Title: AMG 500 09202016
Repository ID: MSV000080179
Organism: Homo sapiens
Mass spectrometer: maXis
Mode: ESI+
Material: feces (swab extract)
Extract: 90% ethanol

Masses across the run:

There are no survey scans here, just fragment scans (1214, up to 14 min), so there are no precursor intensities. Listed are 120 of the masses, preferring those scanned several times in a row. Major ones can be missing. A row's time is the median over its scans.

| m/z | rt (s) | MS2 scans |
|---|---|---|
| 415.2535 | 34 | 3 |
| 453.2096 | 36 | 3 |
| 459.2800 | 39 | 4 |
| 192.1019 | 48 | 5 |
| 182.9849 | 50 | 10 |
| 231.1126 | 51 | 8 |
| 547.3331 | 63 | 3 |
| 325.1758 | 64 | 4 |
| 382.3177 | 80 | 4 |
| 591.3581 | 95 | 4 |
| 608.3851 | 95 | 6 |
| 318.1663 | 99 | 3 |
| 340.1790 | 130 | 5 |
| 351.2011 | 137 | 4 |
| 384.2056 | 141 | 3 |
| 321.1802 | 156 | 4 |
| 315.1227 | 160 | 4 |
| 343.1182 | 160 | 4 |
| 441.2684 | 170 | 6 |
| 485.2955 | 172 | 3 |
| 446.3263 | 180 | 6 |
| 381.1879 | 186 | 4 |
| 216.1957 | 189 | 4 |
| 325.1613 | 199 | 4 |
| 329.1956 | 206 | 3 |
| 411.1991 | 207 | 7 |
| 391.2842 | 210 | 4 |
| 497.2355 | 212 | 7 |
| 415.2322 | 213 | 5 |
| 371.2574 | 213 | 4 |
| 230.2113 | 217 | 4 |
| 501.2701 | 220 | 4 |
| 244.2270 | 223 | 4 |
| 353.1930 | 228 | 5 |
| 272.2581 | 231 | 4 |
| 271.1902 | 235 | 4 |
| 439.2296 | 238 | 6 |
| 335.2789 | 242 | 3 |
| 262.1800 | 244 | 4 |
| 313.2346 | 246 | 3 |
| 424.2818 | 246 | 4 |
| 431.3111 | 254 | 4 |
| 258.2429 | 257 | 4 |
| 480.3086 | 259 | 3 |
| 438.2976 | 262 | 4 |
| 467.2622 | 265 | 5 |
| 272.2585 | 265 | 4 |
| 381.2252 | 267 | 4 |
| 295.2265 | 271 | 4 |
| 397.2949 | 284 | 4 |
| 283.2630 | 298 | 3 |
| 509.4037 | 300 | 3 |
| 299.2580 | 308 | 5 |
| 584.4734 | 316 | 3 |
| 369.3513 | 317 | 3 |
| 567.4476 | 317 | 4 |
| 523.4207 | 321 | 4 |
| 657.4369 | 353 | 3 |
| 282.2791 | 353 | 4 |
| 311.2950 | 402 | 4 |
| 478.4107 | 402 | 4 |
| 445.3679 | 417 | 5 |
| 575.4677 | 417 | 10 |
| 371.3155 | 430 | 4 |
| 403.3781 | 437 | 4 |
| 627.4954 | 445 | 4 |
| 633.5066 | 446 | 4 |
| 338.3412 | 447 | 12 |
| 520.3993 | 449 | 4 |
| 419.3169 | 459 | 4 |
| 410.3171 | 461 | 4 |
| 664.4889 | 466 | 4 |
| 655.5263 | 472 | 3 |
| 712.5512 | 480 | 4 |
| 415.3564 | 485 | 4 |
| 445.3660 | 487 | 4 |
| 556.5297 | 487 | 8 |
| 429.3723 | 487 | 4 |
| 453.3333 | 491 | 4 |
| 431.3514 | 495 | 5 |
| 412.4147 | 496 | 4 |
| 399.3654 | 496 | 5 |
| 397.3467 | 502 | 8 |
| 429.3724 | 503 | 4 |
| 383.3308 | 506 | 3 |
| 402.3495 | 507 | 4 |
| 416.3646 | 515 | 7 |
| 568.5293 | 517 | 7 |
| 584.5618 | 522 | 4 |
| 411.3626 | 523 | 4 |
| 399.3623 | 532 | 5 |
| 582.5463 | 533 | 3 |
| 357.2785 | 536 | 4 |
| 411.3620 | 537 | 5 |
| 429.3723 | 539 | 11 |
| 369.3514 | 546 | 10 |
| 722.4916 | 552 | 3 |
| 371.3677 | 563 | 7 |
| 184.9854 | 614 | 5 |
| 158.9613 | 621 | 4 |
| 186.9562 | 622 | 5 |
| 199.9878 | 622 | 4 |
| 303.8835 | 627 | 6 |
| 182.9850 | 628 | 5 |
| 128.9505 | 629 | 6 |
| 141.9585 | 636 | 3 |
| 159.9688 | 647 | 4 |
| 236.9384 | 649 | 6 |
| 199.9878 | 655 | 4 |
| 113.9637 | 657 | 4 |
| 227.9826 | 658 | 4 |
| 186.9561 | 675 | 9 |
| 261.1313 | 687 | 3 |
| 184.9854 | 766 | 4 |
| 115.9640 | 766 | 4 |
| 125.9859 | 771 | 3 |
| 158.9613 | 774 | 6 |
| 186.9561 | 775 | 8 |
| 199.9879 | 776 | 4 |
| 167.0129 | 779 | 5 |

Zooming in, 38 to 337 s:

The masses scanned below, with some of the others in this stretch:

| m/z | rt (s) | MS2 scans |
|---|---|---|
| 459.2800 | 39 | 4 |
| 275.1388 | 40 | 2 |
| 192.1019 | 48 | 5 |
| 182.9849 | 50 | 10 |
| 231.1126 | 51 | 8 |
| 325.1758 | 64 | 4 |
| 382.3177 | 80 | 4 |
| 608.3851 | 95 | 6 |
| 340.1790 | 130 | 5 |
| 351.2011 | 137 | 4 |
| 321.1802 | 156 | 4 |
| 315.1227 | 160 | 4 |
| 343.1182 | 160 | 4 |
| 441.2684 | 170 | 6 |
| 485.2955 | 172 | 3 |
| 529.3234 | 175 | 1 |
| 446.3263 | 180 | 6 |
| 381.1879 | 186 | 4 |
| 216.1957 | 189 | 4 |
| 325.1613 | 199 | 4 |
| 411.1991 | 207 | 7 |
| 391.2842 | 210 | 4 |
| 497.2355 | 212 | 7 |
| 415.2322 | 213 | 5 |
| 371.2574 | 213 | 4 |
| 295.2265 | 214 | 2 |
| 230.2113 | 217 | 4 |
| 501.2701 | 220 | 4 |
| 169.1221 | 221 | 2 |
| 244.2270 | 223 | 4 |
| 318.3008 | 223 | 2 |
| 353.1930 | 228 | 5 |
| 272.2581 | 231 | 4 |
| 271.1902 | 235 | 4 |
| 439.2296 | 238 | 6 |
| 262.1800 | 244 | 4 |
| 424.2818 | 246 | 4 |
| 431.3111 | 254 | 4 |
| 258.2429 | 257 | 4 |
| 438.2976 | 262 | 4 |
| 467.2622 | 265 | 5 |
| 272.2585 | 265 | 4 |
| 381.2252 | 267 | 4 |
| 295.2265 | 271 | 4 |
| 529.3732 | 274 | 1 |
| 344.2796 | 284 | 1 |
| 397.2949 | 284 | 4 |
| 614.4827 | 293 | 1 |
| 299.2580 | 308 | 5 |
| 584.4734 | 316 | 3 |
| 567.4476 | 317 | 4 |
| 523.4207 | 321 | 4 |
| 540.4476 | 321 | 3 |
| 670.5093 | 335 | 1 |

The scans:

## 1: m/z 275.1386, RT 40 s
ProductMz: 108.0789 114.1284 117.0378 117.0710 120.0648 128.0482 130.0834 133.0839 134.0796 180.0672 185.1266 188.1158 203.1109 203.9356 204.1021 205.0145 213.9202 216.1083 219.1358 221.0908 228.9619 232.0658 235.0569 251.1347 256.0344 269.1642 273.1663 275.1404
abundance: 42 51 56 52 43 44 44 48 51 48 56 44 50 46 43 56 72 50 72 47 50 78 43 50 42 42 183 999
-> By mass alone: 114.1284 C7H16N+. No confident formula. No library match.

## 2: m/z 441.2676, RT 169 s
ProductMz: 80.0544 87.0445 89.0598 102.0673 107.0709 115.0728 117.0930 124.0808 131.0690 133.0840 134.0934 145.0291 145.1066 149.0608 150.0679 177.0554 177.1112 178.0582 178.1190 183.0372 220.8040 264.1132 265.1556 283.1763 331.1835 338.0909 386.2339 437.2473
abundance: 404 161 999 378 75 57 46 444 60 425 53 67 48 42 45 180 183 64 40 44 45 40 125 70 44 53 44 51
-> Ion formula probably C20H41O10+.
Assigned peaks: m/z 177.1112 C8H17O4+; m/z 145.0291 C9H5O2+; m/z 107.0709 C4H11O3+; m/z 89.0598 C4H9O2+; m/z 87.0445 C4H7O2+

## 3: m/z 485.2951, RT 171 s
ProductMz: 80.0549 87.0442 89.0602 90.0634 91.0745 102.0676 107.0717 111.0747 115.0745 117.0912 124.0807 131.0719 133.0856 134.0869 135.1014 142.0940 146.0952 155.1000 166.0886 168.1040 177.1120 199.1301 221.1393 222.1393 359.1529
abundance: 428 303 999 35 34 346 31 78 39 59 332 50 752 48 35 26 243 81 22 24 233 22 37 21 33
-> Ion formula probably C22H45O11+.
Assigned peaks: m/z 177.1120 C8H17O4+; m/z 133.0856 C6H13O3+; m/z 117.0912 C6H13O2+; m/z 89.0602 C4H9O2+; m/z 87.0442 C4H7O2+

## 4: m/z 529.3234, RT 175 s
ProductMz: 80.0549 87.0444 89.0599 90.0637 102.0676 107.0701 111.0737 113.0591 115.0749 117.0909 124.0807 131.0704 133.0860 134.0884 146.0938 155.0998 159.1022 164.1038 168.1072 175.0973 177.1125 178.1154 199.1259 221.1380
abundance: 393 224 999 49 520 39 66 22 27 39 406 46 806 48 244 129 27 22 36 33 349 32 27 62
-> The ion is C24H49O12+.
Assigned peaks: m/z 221.1380 C10H21O5+; m/z 177.1125 C8H17O4+; m/z 133.0860 C6H13O3+; m/z 131.0704 C6H11O3+; m/z 89.0599 C4H9O2+; m/z 87.0444 C4H7O2+

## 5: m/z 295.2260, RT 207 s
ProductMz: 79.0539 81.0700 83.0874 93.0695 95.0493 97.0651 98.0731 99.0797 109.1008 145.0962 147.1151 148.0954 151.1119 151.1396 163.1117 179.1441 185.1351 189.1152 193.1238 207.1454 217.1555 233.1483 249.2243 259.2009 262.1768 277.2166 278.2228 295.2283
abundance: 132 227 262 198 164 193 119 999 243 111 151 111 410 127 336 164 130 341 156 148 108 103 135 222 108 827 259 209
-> The ion is C18H31O3+.
Assigned peaks: m/z 295.2283 C18H31O3+ (precursor); m/z 277.2166 C18H29O2+ (loss of H2O); m/z 163.1117 C11H15O+; m/z 151.1119 C10H15O+; m/z 109.1008 C8H13+; m/z 99.0797 C6H11O+; m/z 97.0651 C6H9O+; m/z 95.0493 C6H7O+; m/z 93.0695 C7H9+; m/z 81.0700 C6H9+; m/z 79.0539 C6H7+

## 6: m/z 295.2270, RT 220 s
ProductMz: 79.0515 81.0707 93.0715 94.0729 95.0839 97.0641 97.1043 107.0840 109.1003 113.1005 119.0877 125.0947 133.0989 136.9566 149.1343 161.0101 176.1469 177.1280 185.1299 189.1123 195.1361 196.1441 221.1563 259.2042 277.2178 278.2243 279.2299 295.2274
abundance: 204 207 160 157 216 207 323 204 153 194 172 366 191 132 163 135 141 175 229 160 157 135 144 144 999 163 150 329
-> The ion is C18H31O3+. Some main peaks are unassigned, so the spectrum may be mixed.

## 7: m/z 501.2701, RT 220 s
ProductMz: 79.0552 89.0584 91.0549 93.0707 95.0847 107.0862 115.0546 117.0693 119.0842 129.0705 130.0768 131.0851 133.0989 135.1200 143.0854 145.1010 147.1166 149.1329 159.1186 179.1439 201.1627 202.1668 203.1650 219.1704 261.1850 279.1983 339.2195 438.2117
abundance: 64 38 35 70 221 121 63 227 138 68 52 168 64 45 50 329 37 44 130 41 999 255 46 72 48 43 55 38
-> C25H41O10+; most likely C25H40O10 as [M+H]+. No structure assigned.
Assigned peaks: m/z 261.1850 C17H25O2+; m/z 201.1627 C15H21+; m/z 149.1329 C11H17+; m/z 145.1010 C11H13+; m/z 143.0854 C11H11+; m/z 131.0851 C10H11+; m/z 129.0705 C10H9+; m/z 117.0693 C9H9+; m/z 115.0546 C9H7+; m/z 107.0862 C8H11+; m/z 95.0847 C7H11+; m/z 93.0707 C7H9+

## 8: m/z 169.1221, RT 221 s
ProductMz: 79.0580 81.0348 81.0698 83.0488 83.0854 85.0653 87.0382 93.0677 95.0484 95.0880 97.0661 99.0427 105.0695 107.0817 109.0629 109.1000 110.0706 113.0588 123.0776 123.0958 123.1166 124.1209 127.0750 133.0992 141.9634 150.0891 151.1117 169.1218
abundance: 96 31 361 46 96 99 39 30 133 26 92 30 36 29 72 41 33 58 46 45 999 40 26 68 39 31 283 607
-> C10H17O2+; most likely C10H16O2 as [M+H]+. No structure assigned.
Assigned peaks: m/z 169.1218 C10H17O2+ (precursor); m/z 151.1117 C10H15O+ (loss of H2O); m/z 123.1166 C9H15+ (loss of CH2O2); m/z 113.0588 C6H9O2+ (loss of C4H8); m/z 95.0484 C6H7O+ (loss of C4H10O); m/z 85.0653 C5H9O+ (loss of C5H8O); m/z 83.0854 C6H11+ (loss of C4H6O2); m/z 83.0488 C5H7O+ (loss of C5H10O); m/z 81.0698 C6H9+ (loss of C4H8O2)
Structure candidates for C10H16O2 [M+H]+, most likely first: Chrysanthemic acid, CC(C)=CC1C(C(=O)O)C1(C)C 10%; CC1COC(=O)C2C(C)CCC12 7%; other 83%

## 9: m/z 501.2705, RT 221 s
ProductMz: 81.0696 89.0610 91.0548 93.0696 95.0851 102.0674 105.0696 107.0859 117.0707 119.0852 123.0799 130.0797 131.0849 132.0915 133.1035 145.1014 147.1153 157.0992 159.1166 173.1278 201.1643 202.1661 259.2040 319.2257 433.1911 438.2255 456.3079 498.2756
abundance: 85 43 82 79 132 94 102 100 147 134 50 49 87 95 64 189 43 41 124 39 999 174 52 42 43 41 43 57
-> C25H41O10+; most likely C25H40O10 as [M+H]+. No structure assigned.
Assigned peaks: m/z 319.2257 C20H31O3+; m/z 259.2040 C18H27O+; m/z 201.1643 C15H21+; m/z 159.1166 C12H15+; m/z 145.1014 C11H13+; m/z 131.0849 C10H11+; m/z 123.0799 C8H11O+; m/z 119.0852 C9H11+; m/z 107.0859 C8H11+; m/z 105.0696 C8H9+; m/z 95.0851 C7H11+; m/z 93.0696 C7H9+; m/z 91.0548 C7H7+; m/z 81.0696 C6H9+

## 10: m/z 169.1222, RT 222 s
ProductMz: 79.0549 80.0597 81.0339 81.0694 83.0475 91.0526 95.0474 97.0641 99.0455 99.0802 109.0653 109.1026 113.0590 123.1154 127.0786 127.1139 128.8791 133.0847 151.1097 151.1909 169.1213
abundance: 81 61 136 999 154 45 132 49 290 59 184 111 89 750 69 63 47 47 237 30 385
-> Ion formula probably C10H17O2+. Possibly formed in the source.

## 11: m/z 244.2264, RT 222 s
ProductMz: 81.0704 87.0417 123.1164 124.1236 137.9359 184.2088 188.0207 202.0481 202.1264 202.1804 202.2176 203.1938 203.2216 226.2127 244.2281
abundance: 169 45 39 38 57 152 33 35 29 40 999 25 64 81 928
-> The ion is C14H30NO2+. A better scan would help confirm this.

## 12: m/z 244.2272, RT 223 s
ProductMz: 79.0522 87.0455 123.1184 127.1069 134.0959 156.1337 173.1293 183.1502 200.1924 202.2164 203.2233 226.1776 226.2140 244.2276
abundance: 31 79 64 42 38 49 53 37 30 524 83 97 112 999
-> Ion formula probably C14H30NO2+. A better scan would help confirm this.
Assigned peaks: m/z 244.2276 C14H30NO2+ (precursor); m/z 202.2164 C12H28NO+ (loss of C2H2O)
Structure candidates for C14H29NO2 [M+H]+, most likely first: N-lauroylethanolamine, CCCCCCCCCCCC(=O)NCCO 28%; other 72%

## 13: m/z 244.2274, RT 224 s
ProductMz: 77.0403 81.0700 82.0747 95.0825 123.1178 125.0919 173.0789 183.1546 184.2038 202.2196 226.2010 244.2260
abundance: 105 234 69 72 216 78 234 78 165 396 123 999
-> Ion formula probably C14H30NO2+. A better scan would help confirm this.

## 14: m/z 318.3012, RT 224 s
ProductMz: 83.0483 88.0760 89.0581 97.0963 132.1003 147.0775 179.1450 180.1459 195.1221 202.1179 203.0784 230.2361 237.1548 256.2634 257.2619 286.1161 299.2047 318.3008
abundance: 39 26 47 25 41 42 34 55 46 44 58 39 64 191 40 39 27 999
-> Ion formula probably C18H40NO3+. A better scan would help confirm this.

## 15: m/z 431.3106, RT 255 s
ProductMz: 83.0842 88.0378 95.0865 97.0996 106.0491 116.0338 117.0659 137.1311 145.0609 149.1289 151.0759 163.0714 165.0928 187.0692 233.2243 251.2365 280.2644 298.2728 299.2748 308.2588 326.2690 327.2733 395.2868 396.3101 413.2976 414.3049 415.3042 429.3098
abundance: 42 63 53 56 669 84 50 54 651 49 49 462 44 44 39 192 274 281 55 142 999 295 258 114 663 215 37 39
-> C22H43N2O6+; most likely C22H42N2O6 as [M+H]+. No structure assigned.
Assigned peaks: m/z 326.2690 C19H36NO3+; m/z 308.2588 C19H34NO2+; m/z 298.2728 C18H36NO2+; m/z 280.2644 C18H34NO+; m/z 251.2365 C17H31O+; m/z 163.0714 C5H11N2O4+; m/z 151.0759 C9H11O2+; m/z 149.1289 C6H17N2O2+; m/z 145.0609 C5H9N2O3+; m/z 117.0659 C4H9N2O2+; m/z 116.0338 C4H6NO3+; m/z 106.0491 C3H8NO3+
Structure candidates for C22H42N2O6 [M+H]+, most likely first: N-3-hydroxy-13-methyl-hexadecanoyl glycyl-serine, CC(C)CCCCCCCCCCCC(O)CC(=O)NCC(=O)NC(CO)C(=O)O 46%; CCCCCCCCCCCCCCC(O)CC(=O)NCC(=O)NC(CO)C(=O)O (in silico) 4%; other 50%

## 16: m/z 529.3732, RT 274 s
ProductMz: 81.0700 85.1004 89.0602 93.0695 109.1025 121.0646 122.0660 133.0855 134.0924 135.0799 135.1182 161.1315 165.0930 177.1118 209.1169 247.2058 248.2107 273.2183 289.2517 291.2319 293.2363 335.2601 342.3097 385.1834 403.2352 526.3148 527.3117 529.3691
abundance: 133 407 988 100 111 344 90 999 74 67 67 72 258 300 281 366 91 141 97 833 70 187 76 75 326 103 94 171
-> C29H53O8+; most likely C29H52O8 as [M+H]+. No structure assigned.
Assigned peaks: m/z 529.3691 C29H53O8+ (precursor); m/z 291.2319 C19H31O2+; m/z 289.2517 C20H33O+; m/z 247.2058 C17H27O+; m/z 209.1169 C12H17O3+; m/z 161.1315 C12H17+; m/z 135.0799 C9H11O+; m/z 121.0646 C8H9O+; m/z 93.0695 C7H9+; m/z 85.1004 C6H13+; m/z 81.0700 C6H9+
Structure candidates for C29H52O8 [M+H]+, most likely first: CCCCCCCCCc1ccc(OCCOCCOCCOCCOCCOCCOCCO)cc1 22%; CCCCCCC(C)(C)c1ccc(OCCOCCOCCOCCOCCOCCOCCO)cc1 15%; other 63%

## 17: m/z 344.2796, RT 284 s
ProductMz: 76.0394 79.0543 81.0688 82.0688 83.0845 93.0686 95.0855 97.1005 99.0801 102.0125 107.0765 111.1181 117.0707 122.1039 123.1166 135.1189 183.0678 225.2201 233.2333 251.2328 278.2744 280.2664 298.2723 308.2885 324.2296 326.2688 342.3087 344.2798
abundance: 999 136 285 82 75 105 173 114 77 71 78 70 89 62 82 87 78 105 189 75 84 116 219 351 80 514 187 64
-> The ion is C19H38NO4+.
Assigned peaks: m/z 344.2798 C19H38NO4+ (precursor); m/z 326.2688 C19H36NO3+ (loss of H2O); m/z 298.2723 C18H36NO2+ (loss of CH2O2); m/z 225.2201 C15H29O+; m/z 123.1166 C9H15+; m/z 99.0801 C6H11O+; m/z 97.1005 C7H13+; m/z 95.0855 C7H11+; m/z 83.0845 C6H11+; m/z 81.0688 C6H9+; m/z 79.0543 C6H7+; m/z 76.0394 C2H6NO2+

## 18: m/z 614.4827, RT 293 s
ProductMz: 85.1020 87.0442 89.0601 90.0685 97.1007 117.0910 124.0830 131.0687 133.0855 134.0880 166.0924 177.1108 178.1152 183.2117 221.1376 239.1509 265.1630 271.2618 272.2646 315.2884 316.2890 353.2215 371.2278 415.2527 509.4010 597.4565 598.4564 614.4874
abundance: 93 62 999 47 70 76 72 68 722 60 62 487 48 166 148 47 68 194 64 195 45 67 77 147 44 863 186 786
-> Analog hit: Polidocanol | CCCCCCCCCCCCOCCOCCOCCOCCOCCOCCOCCOCCOCCO | [M+NH4]+ | delta +14.0157 | +CH2. Formula C31H64O10, [M+NH4]+. Treat the relationship as a lead only.
Assigned peaks: m/z 614.4874 C31H68NO10+ (precursor); m/z 597.4565 C31H65O10+ (loss of NH3); m/z 415.2527 C18H39O10+; m/z 371.2278 C16H35O9+; m/z 315.2884 C19H39O3+; m/z 271.2618 C17H35O2+; m/z 265.1630 C12H25O6+; m/z 221.1376 C10H21O5+; m/z 133.0855 C6H13O3+; m/z 117.0910 C6H13O2+; m/z 97.1007 C7H13+; m/z 89.0601 C4H9O2+; m/z 87.0442 C4H7O2+; m/z 85.1020 C6H13+

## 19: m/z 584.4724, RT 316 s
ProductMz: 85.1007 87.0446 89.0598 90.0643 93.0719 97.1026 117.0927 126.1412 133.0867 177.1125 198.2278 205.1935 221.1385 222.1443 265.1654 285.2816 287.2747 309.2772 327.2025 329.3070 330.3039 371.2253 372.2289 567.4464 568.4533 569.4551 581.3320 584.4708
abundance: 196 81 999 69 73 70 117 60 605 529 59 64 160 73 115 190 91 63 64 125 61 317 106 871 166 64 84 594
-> C30H66NO9+; most likely C30H62O9 as [M+NH4]+. No structure assigned. Class: Organooxygen compounds.
Assigned peaks: m/z 584.4708 C30H66NO9+ (precursor); m/z 567.4464 C30H63O9+ (loss of NH3); m/z 371.2253 C16H35O9+; m/z 327.2025 C14H31O8+; m/z 309.2772 C20H37O2+; m/z 265.1654 C12H25O6+; m/z 221.1385 C10H21O5+; m/z 177.1125 C8H17O4+; m/z 89.0598 C4H9O2+; m/z 87.0446 C4H7O2+; m/z 85.1007 C6H13+
Structure candidates for C30H62O9 [M+NH4]+, most likely first: CCCCCCCCCCCCCCOCCOCCOCCOCCOCCOCCOCCOCCO 51%; other 49%

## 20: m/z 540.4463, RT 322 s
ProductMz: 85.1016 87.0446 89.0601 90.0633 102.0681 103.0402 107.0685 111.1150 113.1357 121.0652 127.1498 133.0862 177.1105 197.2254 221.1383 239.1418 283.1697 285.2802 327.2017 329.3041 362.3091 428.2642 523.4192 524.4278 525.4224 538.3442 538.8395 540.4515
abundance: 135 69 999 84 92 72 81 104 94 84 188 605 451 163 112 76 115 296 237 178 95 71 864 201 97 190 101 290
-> C28H62NO8+; most likely C28H58O8 as [M+NH4]+. No structure assigned. Class: Organooxygen compounds.
Assigned peaks: m/z 540.4515 C28H62NO8+ (precursor); m/z 523.4192 C28H59O8+ (loss of NH3); m/z 327.2017 C14H31O8+; m/z 197.2254 C14H29+; m/z 121.0652 C8H9O+; m/z 87.0446 C4H7O2+; m/z 85.1016 C6H13+
Structure candidates for C28H58O8 [M+NH4]+, most likely first: CCCCCCCCCCCCCCOCCOCCOCCOCCOCCOCCOCCO 52%; other 48%

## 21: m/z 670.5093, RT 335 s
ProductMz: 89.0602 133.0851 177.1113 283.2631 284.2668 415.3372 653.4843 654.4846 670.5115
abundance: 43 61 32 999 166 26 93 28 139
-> C34H72NO11+; most likely C34H68O11 as [M+NH4]+. No structure assigned.
Assigned peaks: m/z 670.5115 C34H72NO11+ (precursor); m/z 653.4843 C34H69O11+ (loss of NH3); m/z 283.2631 C18H35O2+; m/z 133.0851 C6H13O3+; m/z 89.0602 C4H9O2+
Structure candidates for C34H68O11 [M+NH4]+, most likely first: CCCCCCCCCCCCCCCC(=O)OCCOCCOCCOCCOCCOCCOCCOCCOCCO 62%; other 38%

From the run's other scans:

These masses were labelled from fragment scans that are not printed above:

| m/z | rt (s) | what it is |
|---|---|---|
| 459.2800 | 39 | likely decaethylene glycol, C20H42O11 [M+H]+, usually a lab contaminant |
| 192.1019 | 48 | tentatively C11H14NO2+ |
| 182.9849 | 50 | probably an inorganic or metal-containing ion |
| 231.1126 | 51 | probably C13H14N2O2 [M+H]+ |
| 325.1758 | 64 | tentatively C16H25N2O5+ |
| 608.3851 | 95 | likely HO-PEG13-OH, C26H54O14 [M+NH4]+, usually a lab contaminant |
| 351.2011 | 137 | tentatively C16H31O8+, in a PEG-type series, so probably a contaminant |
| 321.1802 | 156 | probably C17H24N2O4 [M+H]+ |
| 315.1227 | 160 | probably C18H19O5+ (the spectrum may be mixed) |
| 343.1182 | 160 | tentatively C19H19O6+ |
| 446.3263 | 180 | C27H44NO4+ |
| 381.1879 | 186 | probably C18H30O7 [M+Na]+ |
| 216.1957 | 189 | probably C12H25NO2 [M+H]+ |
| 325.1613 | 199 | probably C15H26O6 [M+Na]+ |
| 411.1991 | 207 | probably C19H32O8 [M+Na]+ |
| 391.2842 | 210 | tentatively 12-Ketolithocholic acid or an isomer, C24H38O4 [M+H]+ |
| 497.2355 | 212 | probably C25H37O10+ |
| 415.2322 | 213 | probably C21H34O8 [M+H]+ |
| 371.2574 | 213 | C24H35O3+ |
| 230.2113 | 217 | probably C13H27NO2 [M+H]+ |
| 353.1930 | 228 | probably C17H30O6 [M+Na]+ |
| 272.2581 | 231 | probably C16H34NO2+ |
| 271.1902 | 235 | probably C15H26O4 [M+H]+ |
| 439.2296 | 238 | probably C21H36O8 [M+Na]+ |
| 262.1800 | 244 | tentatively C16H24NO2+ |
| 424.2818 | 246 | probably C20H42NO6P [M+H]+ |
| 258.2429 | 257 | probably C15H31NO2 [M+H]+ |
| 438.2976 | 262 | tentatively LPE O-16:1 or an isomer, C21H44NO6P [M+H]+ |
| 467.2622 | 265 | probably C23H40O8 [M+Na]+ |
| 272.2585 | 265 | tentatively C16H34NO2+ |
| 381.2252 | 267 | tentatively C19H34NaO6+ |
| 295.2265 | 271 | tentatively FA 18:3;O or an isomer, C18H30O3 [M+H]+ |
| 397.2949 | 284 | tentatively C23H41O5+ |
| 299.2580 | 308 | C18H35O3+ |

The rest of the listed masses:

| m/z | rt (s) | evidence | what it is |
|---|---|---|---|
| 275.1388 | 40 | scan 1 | unlabelled |
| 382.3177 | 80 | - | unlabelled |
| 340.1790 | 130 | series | probably an ethoxylated polymer, one of a series with steps of C2H4O |
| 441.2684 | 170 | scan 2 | tentatively C20H41O10+ |
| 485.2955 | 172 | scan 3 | tentatively C22H45O11+ |
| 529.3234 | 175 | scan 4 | C24H49O12+ |
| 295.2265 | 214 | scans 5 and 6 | C18H31O3+ |
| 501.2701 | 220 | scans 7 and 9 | probably C25H40O10 [M+H]+ |
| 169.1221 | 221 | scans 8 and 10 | probably C10H16O2 [M+H]+ |
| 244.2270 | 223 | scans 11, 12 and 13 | probably C14H30NO2+ |
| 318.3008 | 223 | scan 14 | tentatively C18H40NO3+ |
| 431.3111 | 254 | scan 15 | probably C22H42N2O6 [M+H]+ |
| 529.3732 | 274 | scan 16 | probably C29H52O8 [M+H]+ |
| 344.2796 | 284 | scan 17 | C19H38NO4+ |
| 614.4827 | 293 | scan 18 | probably C31H64O10 [M+NH4]+ |
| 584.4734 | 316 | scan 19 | probably C30H62O9 [M+NH4]+ |
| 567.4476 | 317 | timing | probably [M+H]+ of the molecule that gives 584.4734 (C30H62O9) |
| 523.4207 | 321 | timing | probably [M+H]+ of the molecule that gives 540.4476 (C28H58O8) |
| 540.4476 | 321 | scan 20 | probably C28H58O8 [M+NH4]+ |
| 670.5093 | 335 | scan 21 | probably C34H68O11 [M+NH4]+ |

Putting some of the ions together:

- At 316 s, 2 masses probably come from one molecule, C30H62O9: 584.4734 [M+NH4]+ and 567.4476 [M+H]+.
- At 321 s, 2 masses probably come from one molecule, C28H58O8: 540.4476 [M+NH4]+ and 523.4207 [M+H]+.